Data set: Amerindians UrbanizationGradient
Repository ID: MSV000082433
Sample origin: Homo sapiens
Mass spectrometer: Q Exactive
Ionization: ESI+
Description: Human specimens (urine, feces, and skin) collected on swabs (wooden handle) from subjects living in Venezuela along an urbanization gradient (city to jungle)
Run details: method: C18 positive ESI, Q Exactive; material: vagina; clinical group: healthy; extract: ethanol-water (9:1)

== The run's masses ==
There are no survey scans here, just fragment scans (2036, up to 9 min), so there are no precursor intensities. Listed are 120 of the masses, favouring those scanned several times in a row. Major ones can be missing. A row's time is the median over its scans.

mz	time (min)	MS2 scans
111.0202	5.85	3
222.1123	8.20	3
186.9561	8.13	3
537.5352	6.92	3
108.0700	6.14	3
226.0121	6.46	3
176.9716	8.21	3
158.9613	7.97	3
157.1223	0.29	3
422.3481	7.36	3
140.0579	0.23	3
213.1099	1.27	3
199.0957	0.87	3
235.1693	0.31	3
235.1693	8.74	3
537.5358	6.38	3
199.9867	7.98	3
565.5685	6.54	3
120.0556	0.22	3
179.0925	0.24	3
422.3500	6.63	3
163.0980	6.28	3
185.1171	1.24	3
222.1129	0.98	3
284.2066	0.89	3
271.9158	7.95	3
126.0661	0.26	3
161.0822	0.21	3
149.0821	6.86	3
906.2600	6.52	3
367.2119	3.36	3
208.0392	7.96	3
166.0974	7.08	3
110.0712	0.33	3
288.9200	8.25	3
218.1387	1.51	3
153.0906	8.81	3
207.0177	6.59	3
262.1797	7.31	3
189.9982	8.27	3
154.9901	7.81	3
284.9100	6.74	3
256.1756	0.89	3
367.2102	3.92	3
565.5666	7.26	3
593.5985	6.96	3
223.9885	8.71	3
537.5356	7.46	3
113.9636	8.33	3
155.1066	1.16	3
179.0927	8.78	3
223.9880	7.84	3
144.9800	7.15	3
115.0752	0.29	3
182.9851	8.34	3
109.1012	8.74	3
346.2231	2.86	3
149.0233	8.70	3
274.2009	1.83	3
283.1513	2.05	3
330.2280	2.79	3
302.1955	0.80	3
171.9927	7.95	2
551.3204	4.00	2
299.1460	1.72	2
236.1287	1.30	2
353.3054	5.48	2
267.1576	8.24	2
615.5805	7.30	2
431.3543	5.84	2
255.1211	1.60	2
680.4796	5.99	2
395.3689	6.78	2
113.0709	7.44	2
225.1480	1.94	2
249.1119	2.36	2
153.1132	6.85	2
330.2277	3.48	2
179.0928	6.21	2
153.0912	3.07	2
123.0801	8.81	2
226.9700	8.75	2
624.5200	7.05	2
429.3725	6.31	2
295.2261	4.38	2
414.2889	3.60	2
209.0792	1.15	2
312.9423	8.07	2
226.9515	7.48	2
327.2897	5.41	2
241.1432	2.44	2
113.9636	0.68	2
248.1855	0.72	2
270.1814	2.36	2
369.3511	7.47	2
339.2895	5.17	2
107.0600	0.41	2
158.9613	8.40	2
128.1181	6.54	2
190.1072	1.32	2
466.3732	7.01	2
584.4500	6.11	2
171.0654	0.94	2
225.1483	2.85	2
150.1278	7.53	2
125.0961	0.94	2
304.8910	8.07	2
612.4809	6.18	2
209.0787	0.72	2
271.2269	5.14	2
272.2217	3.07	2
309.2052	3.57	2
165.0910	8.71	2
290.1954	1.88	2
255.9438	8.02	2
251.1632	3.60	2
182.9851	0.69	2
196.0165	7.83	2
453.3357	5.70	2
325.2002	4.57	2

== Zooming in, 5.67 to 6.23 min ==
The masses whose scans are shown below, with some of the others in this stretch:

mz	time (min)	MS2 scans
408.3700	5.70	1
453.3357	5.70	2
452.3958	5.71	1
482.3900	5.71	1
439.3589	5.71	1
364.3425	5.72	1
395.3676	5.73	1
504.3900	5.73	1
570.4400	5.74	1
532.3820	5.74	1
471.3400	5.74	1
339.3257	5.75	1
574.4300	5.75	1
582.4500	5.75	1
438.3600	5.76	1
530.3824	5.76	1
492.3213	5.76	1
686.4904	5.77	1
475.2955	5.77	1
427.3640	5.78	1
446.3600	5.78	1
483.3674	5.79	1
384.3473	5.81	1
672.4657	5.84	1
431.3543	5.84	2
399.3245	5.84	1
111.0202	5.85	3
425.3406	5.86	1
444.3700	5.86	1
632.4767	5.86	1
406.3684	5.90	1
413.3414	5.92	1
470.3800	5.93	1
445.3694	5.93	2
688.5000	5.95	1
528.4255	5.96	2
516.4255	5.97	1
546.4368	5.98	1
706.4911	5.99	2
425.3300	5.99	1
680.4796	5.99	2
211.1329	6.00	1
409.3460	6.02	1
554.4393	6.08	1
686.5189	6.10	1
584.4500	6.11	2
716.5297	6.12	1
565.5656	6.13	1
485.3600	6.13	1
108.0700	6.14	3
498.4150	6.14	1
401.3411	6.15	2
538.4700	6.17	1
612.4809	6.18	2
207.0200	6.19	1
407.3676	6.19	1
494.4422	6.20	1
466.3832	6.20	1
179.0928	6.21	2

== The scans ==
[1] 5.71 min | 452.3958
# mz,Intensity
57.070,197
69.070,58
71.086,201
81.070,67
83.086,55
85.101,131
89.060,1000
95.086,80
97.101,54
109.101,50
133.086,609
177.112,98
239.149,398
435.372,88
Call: Tentatively CCCCCCCCCCCCCCOCCOCCOCCOCCOCCO or a related isomer (C24H50O6, [M+NH4]+). Likely class: Organooxygen compounds.
Fragment ions:
- 57.070 C4H9+
- 69.070 C5H9+
- 71.086 C5H11+
- 81.070 C6H9+
- 83.086 C6H11+
- 85.101 C6H13+
- 95.086 C7H11+
- 97.101 C7H13+
- 109.101 C8H13+
- 239.149 C10H23O6+

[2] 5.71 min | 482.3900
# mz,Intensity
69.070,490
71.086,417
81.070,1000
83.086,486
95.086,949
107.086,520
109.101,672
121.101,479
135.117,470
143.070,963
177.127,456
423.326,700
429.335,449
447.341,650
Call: By mass alone: 135.117 C10H15+, 109.101 C8H13+, 107.086 C8H11+, 95.086 C7H11+, 83.086 C6H11+, 81.070 C6H9+, 71.086 C5H11+, 69.070 C5H9+.

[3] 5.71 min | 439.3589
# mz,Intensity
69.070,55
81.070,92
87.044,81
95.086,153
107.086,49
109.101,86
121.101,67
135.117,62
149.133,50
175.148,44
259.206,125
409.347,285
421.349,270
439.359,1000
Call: Tentative composition C30H47O2+. This scan alone may not settle the call.
Fragment ions:
- 69.070 C5H9+
- 81.070 C6H9+
- 87.044 C4H7O2+
- 95.086 C7H11+
- 107.086 C8H11+
- 109.101 C8H13+
- 135.117 C10H15+
- 149.133 C11H17+
- 175.148 C13H19+
- 259.206 C18H27O+
- 409.347 C29H45O+ (CH2O lost)
- 421.349 C30H45O+ (H2O lost)
- 439.359 C30H47O2+ precursor

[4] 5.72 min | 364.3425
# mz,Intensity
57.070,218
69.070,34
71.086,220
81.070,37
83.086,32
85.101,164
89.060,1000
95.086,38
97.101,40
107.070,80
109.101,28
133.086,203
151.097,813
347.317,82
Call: Tentatively 2-[2-(2-tetradecoxyethoxy)ethoxy]ethanol, CCCCCCCCCCCCCCOCCOCCOCCO or a related isomer (C20H42O4, [M+NH4]+). Likely class: Organooxygen compounds.
Fragment ions:
- 57.070 C4H9+
- 71.086 C5H11+
- 85.101 C6H13+
- 107.070 C4H11O3+
- 151.097 C6H15O4+
- 347.317 C20H43O4+ (NH3 lost)

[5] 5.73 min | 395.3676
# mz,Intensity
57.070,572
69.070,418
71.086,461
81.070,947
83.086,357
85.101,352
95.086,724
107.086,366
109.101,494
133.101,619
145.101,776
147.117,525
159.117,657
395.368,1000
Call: C29H47+; most likely C29H50O2 as [M+H-2H2O]+. No structure assigned. Likely class: Steroids and steroid derivatives.
Fragment ions:
- 57.070 C4H9+
- 69.070 C5H9+
- 71.086 C5H11+
- 81.070 C6H9+
- 83.086 C6H11+
- 85.101 C6H13+
- 95.086 C7H11+
- 107.086 C8H11+
- 109.101 C8H13+
- 145.101 C11H13+
- 147.117 C11H15+
- 159.117 C12H15+
- 395.368 C29H47+ precursor

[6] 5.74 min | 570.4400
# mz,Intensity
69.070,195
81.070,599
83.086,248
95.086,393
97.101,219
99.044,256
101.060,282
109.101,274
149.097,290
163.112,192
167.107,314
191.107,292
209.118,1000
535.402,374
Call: Mass differences fit H2O + NH3 to 535.402. By mass alone: 149.097 C10H13O+, 109.101 C8H13+, 97.101 C7H13+, 95.086 C7H11+, 83.086 C6H11+, 81.070 C6H9+, 69.070 C5H9+.

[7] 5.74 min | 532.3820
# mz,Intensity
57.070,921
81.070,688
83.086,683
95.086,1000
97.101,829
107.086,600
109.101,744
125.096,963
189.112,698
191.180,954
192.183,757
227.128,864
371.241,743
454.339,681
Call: Tentative composition C28H54NO8+. This scan alone may not settle the call.
Fragment ions:
- 57.070 C4H9+
- 81.070 C6H9+
- 83.086 C6H11+
- 95.086 C7H11+
- 97.101 C7H13+
- 107.086 C8H11+
- 109.101 C8H13+
- 189.112 C9H17O4+
- 191.180 C14H23+
- 227.128 C12H19O4+
- 454.339 C22H48NO8+ (C6H6 lost)

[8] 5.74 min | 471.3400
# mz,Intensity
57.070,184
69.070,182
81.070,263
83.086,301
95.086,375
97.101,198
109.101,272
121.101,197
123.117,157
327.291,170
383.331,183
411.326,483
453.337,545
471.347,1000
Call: By mass alone: 123.117 C9H15+, 109.101 C8H13+, 97.101 C7H13+, 95.086 C7H11+, 83.086 C6H11+, 81.070 C6H9+, 69.070 C5H9+, 57.070 C4H9+.

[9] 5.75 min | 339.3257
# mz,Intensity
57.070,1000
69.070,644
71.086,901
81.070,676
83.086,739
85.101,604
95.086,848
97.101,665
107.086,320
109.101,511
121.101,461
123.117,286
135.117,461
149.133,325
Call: C22H43O2+; most likely C22H44O3 as [M+H-H2O]+. No structure assigned. Likely class: Fatty Acyls.
Fragment ions:
- 57.070 C4H9+
- 69.070 C5H9+
- 71.086 C5H11+
- 81.070 C6H9+
- 83.086 C6H11+
- 85.101 C6H13+
- 95.086 C7H11+
- 97.101 C7H13+
- 107.086 C8H11+
- 109.101 C8H13+
- 123.117 C9H15+
- 135.117 C10H15+
- 149.133 C11H17+

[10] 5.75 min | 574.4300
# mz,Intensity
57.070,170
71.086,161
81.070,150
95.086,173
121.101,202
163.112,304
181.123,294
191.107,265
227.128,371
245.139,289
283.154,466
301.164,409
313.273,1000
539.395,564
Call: Tentative composition C31H60NO8+.
Fragment ions:
- 57.070 C4H9+
- 71.086 C5H11+
- 81.070 C6H9+
- 95.086 C7H11+
- 163.112 C11H15O+
- 181.123 C11H17O2+
- 191.107 C12H15O2+
- 227.128 C12H19O4+
- 245.139 C12H21O5+
- 283.154 C15H23O5+
- 301.164 C15H25O6+
- 313.273 C19H37O3+
- 539.395 C31H55O7+ (H2O + NH3 lost)

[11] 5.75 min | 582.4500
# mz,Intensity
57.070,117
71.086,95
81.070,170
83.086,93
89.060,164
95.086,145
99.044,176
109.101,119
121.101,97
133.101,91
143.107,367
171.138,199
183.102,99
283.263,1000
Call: By mass alone: 109.101 C8H13+, 95.086 C7H11+, 89.060 C4H9O2+, 83.086 C6H11+, 81.070 C6H9+, 71.086 C5H11+, 57.070 C4H9+. Possible markers: 89.060 (polyethylene glycol unit). Tentative formulas, best first: C37H60NO4+, score 0.38; C30H65NO7P+, score 0.22.

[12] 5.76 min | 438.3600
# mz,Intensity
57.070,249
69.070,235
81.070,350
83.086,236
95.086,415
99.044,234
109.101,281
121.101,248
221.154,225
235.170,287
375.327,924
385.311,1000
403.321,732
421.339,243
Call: C26H48NO4+; most likely C26H44O4 as [M+NH4]+. No structure assigned. This scan alone may not settle the call.
Fragment ions:
- 57.070 C4H9+
- 69.070 C5H9+
- 81.070 C6H9+
- 83.086 C6H11+
- 95.086 C7H11+
- 99.044 C5H7O2+
- 109.101 C8H13+
- 221.154 C14H21O2+
- 235.170 C15H23O2+
- 375.327 C25H43O2+ (CH5NO2 lost)
- 385.311 C26H41O2+ (2 H2O + NH3 lost)
- 403.321 C26H43O3+ (H2O + NH3 lost)

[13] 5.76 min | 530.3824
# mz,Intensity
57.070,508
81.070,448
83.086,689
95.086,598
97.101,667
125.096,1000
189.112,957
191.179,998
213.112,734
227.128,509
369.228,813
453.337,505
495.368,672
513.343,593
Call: Composition C32H52NO5+; not identified further. This scan alone may not settle the call.
Fragment ions:
- 57.070 C4H9+
- 81.070 C6H9+
- 83.086 C6H11+
- 95.086 C7H11+
- 97.101 C7H13+
- 189.112 C9H17O4+
- 191.179 C14H23+
- 213.112 C11H17O4+
- 227.128 C12H19O4+
- 453.337 C30H45O3+ (C2H7NO2 lost)
- 495.368 C32H49NO3+•

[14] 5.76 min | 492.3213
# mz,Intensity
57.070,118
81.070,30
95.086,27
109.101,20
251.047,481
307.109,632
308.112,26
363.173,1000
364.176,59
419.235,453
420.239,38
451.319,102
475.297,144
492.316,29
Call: Tentatively bis(2,4-ditert-butylphenyl) hydrogen phosphate, CC(C)(C)c1ccc(OP(=O)(O)Oc2ccc(C(C)(C)C)cc2C(C)(C)C)c(C(C)(C)C)c1 (C28H43O4P, [M+NH4]+). Likely class: Organic phosphoric acids and derivatives.
Possible structures for C28H43O4P [M+NH4]+ (probability):
- bis(2,4-ditert-butylphenyl) hydrogen phosphate, CC(C)(C)c1ccc(OP(=O)(O)Oc2ccc(C(C)(C)C)cc2C(C)(C)C)c(C(C)(C)C)c1 0.64
- bis(2,6-ditert-butylphenyl) hydrogen phosphate, CC(C)(C)c1cccc(C(C)(C)C)c1OP(=O)(O)Oc1c(C(C)(C)C)cccc1C(C)(C)C 0.04
- bis(3,5-ditert-butylphenyl) hydrogen phosphate, CC(C)(C)c1cc(OP(=O)(O)Oc2cc(C(C)(C)C)cc(C(C)(C)C)c2)cc(C(C)(C)C)c1 0.03
- none of these 0.29
Fragment ions:
- 57.070 C4H9+
- 251.047 C12H12O4P+
- 307.109 C16H20O4P+
- 363.173 C20H28O4P+
- 419.235 C24H36O4P+ (C4H11N lost)
- 451.319 C26H46NO3P+•
- 475.297 C28H44O4P+ (NH3 lost)

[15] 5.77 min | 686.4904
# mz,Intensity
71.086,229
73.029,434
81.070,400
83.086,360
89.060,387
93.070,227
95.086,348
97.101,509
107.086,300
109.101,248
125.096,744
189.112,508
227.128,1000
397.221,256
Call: By mass alone: 109.101 C8H13+, 107.086 C8H11+, 97.101 C7H13+, 95.086 C7H11+, 93.070 C7H9+, 89.060 C4H9O2+, 83.086 C6H11+, 81.070 C6H9+, 73.029 C3H5O2+, 71.086 C5H11+. Possible markers: 89.060 (polyethylene glycol unit).

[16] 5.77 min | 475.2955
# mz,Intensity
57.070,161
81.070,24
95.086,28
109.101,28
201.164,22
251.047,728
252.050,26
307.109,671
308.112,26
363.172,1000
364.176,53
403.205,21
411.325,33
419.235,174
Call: Comes out with scan 14, and the two masses fit one molecule, C28H43O4P, as [M+NH4]+ there and [M+H]+ here. Tentatively bis(2,4-ditert-butylphenyl) hydrogen phosphate, CC(C)(C)c1ccc(OP(=O)(O)Oc2ccc(C(C)(C)C)cc2C(C)(C)C)c(C(C)(C)C)c1 (C28H43O4P, [M+H]+). Likely class: Organic phosphoric acids and derivatives.
Possible structures for C28H43O4P [M+H]+ (probability):
- bis(2,4-ditert-butylphenyl) hydrogen phosphate, CC(C)(C)c1ccc(OP(=O)(O)Oc2ccc(C(C)(C)C)cc2C(C)(C)C)c(C(C)(C)C)c1 0.58
- none of these 0.42
Fragment ions:
- 57.070 C4H9+
- 251.047 C12H12O4P+
- 307.109 C16H20O4P+
- 363.172 C20H28O4P+
- 419.235 C24H36O4P+ (C4H8 lost)

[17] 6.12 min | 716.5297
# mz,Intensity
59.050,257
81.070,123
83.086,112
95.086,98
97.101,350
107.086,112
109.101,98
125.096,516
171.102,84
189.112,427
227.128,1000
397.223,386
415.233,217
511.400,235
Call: Tentative composition C39H74NO10+.
Fragment ions:
- 59.050 C3H7O+
- 81.070 C6H9+
- 83.086 C6H11+
- 95.086 C7H11+
- 97.101 C7H13+
- 107.086 C8H11+
- 109.101 C8H13+
- 171.102 C9H15O3+
- 189.112 C9H17O4+
- 227.128 C12H19O4+
- 415.233 C21H35O8+
- 511.400 C30H55O6+

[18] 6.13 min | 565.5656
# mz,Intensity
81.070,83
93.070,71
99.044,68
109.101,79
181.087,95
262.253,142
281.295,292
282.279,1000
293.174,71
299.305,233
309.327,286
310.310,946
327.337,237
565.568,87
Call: [M+H]+ of C36H72N2O2; probably N-[2-(hexadecanoylamino)ethyl]octadecanamide, CCCCCCCCCCCCCCCCCC(=O)NCCNC(=O)CCCCCCCCCCCCCCC or a near isomer.
Fragment ions:
- 81.070 C6H9+
- 93.070 C7H9+
- 99.044 C5H7O2+
- 109.101 C8H13+
- 262.253 C18H32N+
- 281.295 C18H37N2+
- 282.279 C18H36NO+
- 299.305 C18H39N2O+
- 309.327 C20H41N2+
- 310.310 C20H40NO+
- 327.337 C20H43N2O+
- 565.568 C36H73N2O2+ precursor

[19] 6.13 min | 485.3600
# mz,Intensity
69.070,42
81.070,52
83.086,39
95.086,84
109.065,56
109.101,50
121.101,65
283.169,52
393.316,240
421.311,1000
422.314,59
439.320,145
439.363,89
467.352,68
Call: Tentative composition C29H50NaO4+. Another ion of the same compound would help confirm this.
Fragment ions:
- 69.070 C5H9+
- 81.070 C6H9+
- 95.086 C7H11+
- 109.065 C7H9O+
- 109.101 C8H13+
- 439.320 C27H44NaO3+ (C2H6O lost)
- 467.352 C29H48NaO3+ (H2O lost)

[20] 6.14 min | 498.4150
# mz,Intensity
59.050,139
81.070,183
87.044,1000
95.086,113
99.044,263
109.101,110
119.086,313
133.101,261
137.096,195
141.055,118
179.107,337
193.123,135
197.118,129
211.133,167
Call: Tentative formulas, best first: C29H56NO5+, score 0.82. Assuming C29H56NO5+: peaks explained: 211.133 C12H19O3+, 197.118 C11H17O3+, 193.123 C12H17O2+, 179.107 C11H15O2+, 141.055 C7H9O3+, 137.096 C9H13O+, 119.086 C9H11+, 109.101 C8H13+, 99.044 C5H7O2+, 95.086 C7H11+, 87.044 C4H7O2+, 81.070 C6H9+, 59.050 C3H7O+.

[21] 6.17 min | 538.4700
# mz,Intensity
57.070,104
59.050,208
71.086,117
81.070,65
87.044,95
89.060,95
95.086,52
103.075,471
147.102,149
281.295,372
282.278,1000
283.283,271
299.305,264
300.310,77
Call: Tentative composition C29H64NO7+. This scan alone may not settle the call.
Fragment ions:
- 57.070 C4H9+
- 59.050 C3H7O+
- 71.086 C5H11+
- 81.070 C6H9+
- 87.044 C4H7O2+
- 95.086 C7H11+
- 103.075 C5H11O2+
- 147.102 C7H15O3+
- 282.278 C18H36NO+

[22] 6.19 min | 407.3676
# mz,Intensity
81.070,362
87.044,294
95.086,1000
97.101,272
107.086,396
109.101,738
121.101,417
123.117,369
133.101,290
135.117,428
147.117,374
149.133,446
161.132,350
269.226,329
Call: Tentative formulas, best first: C30H47+, score 0.80. Assuming C30H47+: assigned ions: 269.226 C20H29+, 161.132 C12H17+, 149.133 C11H17+, 147.117 C11H15+, 135.117 C10H15+, 123.117 C9H15+, 109.101 C8H13+, 107.086 C8H11+, 97.101 C7H13+, 95.086 C7H11+, 81.070 C6H9+.

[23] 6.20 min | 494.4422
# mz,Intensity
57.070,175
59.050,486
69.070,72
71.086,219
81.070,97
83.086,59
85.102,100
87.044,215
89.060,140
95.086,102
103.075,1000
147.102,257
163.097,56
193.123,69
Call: C27H60NO6+; most likely C27H56O6 as [M+NH4]+. No structure assigned.
Possible structures for C27H56O6 [M+NH4]+ (probability):
- CCCCCCCCCCCCCCCCOCCOCCOCCOCCOCCOC 0.35
- CCCCCCCCCCCCCCCCOCC(COCCOCCOCCOC)OC (in silico) 0.03
- none of these 0.62
Fragment ions:
- 57.070 C4H9+
- 59.050 C3H7O+
- 69.070 C5H9+
- 71.086 C5H11+
- 81.070 C6H9+
- 83.086 C6H11+
- 85.102 C6H13+
- 87.044 C4H7O2+
- 95.086 C7H11+
- 103.075 C5H11O2+
- 147.102 C7H15O3+
- 163.097 C7H15O4+
- 193.123 C12H17O2+

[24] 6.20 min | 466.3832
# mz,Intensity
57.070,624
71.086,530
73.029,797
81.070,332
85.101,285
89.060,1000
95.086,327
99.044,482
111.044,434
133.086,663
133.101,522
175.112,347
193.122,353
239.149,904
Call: By mass alone: 95.086 C7H11+, 89.060 C4H9O2+, 85.101 C6H13+, 81.070 C6H9+, 73.029 C3H5O2+, 71.086 C5H11+, 57.070 C4H9+. Possible markers: 89.060 (polyethylene glycol unit).

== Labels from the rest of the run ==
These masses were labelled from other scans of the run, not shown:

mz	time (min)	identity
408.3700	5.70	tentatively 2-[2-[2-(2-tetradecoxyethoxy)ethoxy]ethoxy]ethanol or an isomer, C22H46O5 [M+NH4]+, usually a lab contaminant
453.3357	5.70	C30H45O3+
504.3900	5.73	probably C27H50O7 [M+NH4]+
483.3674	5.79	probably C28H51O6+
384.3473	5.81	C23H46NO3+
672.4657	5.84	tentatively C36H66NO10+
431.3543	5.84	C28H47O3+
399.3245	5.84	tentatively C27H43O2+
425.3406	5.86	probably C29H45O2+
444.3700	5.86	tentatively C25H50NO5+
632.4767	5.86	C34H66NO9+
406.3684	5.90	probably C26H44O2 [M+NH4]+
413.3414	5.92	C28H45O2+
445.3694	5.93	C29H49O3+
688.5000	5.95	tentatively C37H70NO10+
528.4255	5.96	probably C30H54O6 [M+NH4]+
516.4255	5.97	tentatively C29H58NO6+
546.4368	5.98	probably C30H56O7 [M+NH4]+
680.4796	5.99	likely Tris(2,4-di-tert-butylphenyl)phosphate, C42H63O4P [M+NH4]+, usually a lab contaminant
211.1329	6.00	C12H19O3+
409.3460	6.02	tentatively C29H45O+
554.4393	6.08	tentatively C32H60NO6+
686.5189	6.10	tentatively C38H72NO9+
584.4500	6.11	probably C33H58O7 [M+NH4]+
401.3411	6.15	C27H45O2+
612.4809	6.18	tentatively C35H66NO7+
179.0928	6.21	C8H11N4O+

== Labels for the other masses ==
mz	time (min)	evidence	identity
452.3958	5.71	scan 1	tentatively CCCCCCCCCCCCCCOCCOCCOCCOCCOCCO or an isomer, C24H50O6 [M+NH4]+, usually a lab contaminant
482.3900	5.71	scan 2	unlabelled
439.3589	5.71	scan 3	tentatively C30H47O2+
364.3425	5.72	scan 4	tentatively 2-[2-(2-tetradecoxyethoxy)ethoxy]ethanol or an isomer, C20H42O4 [M+NH4]+, usually a lab contaminant
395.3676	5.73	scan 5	probably C29H50O2 [M+H-2H2O]+
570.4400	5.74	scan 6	unlabelled
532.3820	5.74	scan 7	tentatively C28H54NO8+
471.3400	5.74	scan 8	unlabelled
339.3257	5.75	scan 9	probably C22H44O3 [M+H-H2O]+
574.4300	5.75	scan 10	tentatively C31H60NO8+
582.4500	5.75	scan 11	unlabelled
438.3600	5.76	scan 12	probably C26H44O4 [M+NH4]+
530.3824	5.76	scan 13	probably C32H52NO5+
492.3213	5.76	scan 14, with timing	probably [M+NH4]+ of the molecule that gives 475.2955 (C28H43O4P), usually a lab contaminant
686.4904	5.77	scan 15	unlabelled
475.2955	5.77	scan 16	tentatively bis(2,4-ditert-butylphenyl) hydrogen phosphate, C28H43O4P [M+H]+, usually a lab contaminant
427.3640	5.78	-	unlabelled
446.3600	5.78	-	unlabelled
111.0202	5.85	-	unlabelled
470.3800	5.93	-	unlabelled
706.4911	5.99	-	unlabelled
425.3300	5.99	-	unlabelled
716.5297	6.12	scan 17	tentatively C39H74NO10+
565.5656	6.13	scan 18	likely N-[2-(hexadecanoylamino)ethyl]octadecanamide or an isomer, C36H72N2O2 [M+H]+, usually a lab contaminant
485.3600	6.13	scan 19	tentatively C29H50NaO4+
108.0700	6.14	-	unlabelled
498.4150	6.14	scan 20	unlabelled
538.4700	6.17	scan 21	tentatively C29H64NO7+
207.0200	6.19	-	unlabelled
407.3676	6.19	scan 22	unlabelled
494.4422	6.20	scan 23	probably C27H56O6 [M+NH4]+
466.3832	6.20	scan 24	unlabelled

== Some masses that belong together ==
- At 5.77 min, 2 masses probably come from one molecule, tentatively bis(2,4-ditert-butylphenyl) hydrogen phosphate (C28H43O4P), usually a lab contaminant: 475.2955 [M+H]+ and 492.3213 [M+NH4]+.